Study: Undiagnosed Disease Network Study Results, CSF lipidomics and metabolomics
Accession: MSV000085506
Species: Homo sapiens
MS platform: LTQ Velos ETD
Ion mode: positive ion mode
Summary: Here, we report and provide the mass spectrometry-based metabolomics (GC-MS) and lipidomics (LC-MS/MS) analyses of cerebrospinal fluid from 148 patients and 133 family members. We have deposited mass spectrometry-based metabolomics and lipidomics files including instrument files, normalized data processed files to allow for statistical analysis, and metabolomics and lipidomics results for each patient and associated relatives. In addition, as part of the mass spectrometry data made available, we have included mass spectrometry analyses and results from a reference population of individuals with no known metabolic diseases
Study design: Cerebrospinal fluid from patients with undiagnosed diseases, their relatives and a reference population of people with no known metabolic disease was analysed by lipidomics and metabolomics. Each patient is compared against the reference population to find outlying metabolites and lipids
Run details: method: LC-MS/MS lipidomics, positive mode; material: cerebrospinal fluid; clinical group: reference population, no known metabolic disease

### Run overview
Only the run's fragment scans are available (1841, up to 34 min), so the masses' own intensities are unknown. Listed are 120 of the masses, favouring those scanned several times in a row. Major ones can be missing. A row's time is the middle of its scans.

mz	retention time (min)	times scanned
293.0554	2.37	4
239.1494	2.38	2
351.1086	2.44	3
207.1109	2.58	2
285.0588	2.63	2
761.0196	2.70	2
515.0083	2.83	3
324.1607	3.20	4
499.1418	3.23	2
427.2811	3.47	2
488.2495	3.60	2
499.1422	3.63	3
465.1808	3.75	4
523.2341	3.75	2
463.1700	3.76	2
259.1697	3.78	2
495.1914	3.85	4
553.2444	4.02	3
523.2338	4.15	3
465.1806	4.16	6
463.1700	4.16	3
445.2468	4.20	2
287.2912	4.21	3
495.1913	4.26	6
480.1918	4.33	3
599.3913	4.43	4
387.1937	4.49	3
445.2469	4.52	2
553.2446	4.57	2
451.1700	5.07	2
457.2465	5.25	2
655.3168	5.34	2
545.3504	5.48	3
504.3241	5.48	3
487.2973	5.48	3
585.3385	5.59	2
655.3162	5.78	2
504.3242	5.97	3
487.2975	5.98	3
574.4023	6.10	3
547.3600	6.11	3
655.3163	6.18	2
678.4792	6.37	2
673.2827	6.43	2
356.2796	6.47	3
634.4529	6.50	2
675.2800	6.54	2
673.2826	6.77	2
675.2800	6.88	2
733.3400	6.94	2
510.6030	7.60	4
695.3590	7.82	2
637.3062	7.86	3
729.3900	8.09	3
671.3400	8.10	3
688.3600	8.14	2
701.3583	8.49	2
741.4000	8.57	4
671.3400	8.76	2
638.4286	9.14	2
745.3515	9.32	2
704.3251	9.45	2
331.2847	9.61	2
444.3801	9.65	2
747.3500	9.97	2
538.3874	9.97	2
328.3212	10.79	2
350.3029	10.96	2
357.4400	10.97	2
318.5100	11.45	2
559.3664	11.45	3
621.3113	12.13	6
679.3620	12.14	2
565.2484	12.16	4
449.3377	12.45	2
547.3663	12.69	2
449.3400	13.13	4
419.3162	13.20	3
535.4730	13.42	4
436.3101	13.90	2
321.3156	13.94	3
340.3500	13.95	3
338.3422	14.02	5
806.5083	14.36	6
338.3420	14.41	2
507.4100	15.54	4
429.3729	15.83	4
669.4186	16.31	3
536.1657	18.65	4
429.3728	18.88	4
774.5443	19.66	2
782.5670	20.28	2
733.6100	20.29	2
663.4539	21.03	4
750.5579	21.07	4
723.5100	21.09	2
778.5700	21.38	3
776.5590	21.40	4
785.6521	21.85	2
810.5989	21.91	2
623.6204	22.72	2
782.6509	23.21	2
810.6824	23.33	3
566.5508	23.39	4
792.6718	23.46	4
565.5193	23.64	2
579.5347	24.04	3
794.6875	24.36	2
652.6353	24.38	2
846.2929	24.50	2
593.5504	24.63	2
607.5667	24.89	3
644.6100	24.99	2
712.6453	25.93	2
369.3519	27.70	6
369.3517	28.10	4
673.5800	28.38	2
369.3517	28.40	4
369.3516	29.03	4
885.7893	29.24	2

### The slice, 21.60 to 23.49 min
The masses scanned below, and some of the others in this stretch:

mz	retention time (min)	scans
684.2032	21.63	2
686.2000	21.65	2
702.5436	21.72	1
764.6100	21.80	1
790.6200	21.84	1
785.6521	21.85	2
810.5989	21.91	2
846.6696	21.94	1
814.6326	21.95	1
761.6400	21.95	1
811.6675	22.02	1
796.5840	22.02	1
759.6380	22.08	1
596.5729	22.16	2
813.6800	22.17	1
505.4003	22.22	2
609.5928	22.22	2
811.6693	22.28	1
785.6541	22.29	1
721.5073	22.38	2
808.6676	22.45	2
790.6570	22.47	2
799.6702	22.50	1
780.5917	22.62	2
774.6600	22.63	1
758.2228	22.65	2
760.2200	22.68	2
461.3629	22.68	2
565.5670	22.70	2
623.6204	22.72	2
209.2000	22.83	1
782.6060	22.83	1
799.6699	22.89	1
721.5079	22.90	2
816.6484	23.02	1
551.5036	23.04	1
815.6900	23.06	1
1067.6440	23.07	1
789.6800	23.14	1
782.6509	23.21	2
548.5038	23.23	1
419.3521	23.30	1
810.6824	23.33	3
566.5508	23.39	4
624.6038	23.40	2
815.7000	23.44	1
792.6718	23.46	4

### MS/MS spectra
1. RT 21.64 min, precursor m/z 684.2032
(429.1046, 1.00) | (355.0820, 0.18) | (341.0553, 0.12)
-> Likely siloxane background ion. A better scan would help confirm this.

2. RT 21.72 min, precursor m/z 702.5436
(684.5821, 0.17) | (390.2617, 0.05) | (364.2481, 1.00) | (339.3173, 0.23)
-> A weak lead: PE 34:0, C39H78NO8P, [M+H-H2O]+.

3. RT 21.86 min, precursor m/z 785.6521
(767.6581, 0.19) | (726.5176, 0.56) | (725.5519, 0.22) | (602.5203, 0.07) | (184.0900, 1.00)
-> Tentative composition C45H90N2O6P+. A better scan would help confirm this.

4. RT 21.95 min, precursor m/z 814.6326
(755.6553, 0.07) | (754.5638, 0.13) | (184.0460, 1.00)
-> Tentative composition C46H89NO8P+.

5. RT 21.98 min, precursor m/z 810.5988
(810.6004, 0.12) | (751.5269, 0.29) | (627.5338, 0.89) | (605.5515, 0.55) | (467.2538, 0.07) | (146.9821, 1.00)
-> The ion is C44H86NNaO8P+. A better scan would help confirm this.

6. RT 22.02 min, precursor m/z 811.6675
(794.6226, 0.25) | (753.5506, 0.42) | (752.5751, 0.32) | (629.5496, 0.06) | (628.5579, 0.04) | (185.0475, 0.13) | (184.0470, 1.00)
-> Tentative composition C47H92N2O6P+. A better scan would help confirm this.

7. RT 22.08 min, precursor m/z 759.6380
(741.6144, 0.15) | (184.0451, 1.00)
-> Tentative composition C43H88N2O6P+. A better scan would help confirm this.

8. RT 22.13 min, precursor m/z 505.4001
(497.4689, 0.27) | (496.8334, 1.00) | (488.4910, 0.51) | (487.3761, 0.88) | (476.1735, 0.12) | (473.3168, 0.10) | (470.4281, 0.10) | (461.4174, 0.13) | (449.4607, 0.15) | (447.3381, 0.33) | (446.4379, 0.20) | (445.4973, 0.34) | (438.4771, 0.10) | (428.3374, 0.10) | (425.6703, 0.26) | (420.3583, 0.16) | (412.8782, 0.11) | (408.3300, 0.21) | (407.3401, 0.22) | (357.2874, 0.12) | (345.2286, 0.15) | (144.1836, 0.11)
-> Tentative composition C30H53N2O4+. A better scan would help confirm this.

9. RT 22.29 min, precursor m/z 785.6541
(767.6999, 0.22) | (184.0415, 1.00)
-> Tentative composition C45H90N2O6P+. Some main peaks are unassigned, so the spectrum may be mixed.

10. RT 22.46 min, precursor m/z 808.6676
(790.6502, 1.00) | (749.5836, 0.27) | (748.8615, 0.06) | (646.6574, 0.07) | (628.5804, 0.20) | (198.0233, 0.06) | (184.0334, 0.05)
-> The ion is C48H90NO8+. A better scan would help confirm this.

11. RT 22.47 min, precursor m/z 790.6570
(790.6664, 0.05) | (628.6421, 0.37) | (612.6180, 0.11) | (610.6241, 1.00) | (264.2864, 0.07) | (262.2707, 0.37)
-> A weak lead: HexCer 42:3;O2, C48H89NO8, [M+H-H2O]+. A better scan would help confirm this.

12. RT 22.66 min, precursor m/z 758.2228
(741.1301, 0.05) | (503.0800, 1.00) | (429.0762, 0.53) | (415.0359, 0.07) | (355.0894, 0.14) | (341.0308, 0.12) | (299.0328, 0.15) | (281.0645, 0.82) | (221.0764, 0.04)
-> Likely siloxane background ion. A better scan would help confirm this.

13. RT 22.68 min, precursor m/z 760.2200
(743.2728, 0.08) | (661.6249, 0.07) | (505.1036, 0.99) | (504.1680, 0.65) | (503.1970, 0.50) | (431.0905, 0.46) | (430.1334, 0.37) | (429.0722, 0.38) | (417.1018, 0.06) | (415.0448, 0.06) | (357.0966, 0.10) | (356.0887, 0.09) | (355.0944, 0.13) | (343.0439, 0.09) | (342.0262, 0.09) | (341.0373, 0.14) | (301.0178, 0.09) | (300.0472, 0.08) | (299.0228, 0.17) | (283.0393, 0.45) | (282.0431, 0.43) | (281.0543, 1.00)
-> Likely siloxane background ion. A better scan would help confirm this.

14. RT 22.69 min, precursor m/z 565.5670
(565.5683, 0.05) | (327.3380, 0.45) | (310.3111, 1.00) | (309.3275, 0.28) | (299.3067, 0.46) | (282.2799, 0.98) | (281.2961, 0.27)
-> Assigned ions: 310.3111 C20H40NO+, 282.2799 C18H36NO+. [M+H]+ of C36H72N2O2; probably N-[2-(hexadecanoylamino)ethyl]octadecanamide, CCCCCCCCCCCCCCCCCC(=O)NCCNC(=O)CCCCCCCCCCCCCCC or a near isomer. Class: Fatty Acyls.

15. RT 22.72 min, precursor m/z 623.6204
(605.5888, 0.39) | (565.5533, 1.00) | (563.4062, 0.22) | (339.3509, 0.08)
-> Likely inorganic or metal-containing ion. A better scan would help confirm this.

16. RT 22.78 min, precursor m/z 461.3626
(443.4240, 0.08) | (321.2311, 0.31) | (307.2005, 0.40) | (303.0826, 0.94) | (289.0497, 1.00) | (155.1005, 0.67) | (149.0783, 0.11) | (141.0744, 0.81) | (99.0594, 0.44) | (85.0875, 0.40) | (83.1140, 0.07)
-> The ion is C29H49O4+. A better scan would help confirm this. Some main peaks are unassigned, so the spectrum may be mixed.

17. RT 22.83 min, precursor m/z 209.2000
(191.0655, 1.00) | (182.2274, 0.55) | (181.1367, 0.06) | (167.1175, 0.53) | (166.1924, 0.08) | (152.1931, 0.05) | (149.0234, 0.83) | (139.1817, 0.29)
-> Likely siloxane background ion. A better scan would help confirm this.

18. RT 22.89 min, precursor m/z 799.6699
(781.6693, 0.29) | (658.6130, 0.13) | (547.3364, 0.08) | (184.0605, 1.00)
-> The ion is C46H92N2O6P+. A better scan would help confirm this.

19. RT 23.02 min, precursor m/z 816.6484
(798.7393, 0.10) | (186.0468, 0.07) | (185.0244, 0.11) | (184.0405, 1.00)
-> Tentative composition C46H91NO8P+. A better scan would help confirm this.

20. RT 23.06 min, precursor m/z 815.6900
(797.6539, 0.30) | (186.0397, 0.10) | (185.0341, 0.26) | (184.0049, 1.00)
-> Tentative composition C47H94N2O6P+. What was isolated is the M+2 isotope of that ion.

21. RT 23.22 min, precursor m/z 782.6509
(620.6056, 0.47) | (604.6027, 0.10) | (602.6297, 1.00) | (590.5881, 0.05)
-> Peaks explained: 604.6027 C40H78NO2+, 590.5881 C39H76NO2+. Tentative composition C46H88NO8+.

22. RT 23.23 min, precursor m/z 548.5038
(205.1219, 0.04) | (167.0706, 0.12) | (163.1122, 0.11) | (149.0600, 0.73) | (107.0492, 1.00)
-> Fragment formulas: 167.0706 C9H11O3+, 149.0600 C9H9O2+, 107.0492 C7H7O+. [M+NH4]+ of C35H62O3; probably Irganox 1076, CCCCCCCCCCCCCCCCCCOC(=O)CCc1cc(C(C)(C)C)c(O)c(C(C)(C)C)c1 or a near isomer. Class: Fatty Acyls.

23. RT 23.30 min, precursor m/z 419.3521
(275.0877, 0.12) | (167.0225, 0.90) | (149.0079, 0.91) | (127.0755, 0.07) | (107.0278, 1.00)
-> Tentative composition C27H47O3+. A better scan would help confirm this. Some main peaks are unassigned, so the spectrum may be mixed.

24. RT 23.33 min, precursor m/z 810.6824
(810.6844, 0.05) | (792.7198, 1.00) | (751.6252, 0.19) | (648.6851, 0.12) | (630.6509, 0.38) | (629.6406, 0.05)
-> Tentative composition C48H92NO8+. Some main peaks are unassigned, so the spectrum may be mixed.

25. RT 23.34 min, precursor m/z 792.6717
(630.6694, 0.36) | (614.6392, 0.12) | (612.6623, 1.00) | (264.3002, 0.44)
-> Tentative composition C48H90NO7+. Another ion of the same compound would help confirm this.

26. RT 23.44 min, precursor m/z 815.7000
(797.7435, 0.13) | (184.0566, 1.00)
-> The ion is C47H96N2O6P+. A better scan would help confirm this. Some main peaks are unassigned, so the spectrum may be mixed.

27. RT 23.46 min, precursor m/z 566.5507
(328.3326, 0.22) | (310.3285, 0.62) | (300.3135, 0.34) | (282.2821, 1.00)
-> Tentative composition C36H72NO3+. Some main peaks are unassigned, so the spectrum may be mixed.

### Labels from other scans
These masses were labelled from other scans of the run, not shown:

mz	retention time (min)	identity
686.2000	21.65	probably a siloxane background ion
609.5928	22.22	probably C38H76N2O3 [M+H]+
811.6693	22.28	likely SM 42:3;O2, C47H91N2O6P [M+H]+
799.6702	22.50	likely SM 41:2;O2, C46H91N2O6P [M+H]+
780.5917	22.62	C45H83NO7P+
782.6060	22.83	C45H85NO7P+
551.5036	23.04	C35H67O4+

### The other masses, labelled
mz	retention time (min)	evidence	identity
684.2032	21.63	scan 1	probably a siloxane background ion
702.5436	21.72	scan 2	tentatively PE 34:0, C39H78NO8P [M+H-H2O]+
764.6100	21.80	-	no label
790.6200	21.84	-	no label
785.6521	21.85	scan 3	tentatively C45H90N2O6P+
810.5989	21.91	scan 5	probably C44H86NNaO8P+
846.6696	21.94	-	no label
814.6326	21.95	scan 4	tentatively C46H89NO8P+
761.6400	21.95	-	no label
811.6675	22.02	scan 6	tentatively C47H92N2O6P+
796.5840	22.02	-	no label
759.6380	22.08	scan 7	tentatively C43H88N2O6P+
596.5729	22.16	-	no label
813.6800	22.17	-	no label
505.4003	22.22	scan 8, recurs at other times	tentatively C30H53N2O4+ (perhaps background, or a peak's tail)
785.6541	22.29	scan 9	tentatively C45H90N2O6P+ (the spectrum may be mixed)
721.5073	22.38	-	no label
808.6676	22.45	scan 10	probably C48H90NO8+
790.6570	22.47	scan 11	tentatively HexCer 42:3;O2, C48H89NO8 [M+H-H2O]+
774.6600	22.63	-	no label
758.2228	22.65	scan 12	probably a siloxane background ion
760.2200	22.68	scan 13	probably a siloxane background ion
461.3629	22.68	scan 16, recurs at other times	probably C29H49O4+ (the spectrum may be mixed) (perhaps background, or a peak's tail)
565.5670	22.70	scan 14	likely N-[2-(hexadecanoylamino)ethyl]octadecanamide or an isomer, C36H72N2O2 [M+H]+, usually a lab contaminant
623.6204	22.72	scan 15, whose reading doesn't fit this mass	no label
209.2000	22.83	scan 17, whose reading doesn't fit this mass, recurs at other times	no label (perhaps background, or a peak's tail)
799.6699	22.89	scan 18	probably C46H92N2O6P+
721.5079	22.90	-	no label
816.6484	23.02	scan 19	tentatively C46H91NO8P+
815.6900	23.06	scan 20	perhaps an isotope peak of C47H94N2O6P+
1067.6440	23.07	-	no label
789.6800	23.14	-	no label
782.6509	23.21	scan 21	tentatively C46H88NO8+
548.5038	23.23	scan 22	likely Irganox 1076 or an isomer, C35H62O3 [M+NH4]+, usually a lab contaminant
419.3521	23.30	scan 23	tentatively C27H47O3+ (the spectrum may be mixed)
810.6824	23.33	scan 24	tentatively C48H92NO8+ (the spectrum may be mixed)
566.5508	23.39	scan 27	tentatively C36H72NO3+ (the spectrum may be mixed)
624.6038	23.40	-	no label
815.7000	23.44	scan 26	probably C47H96N2O6P+ (the spectrum may be mixed)
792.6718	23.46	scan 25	tentatively C48H90NO7+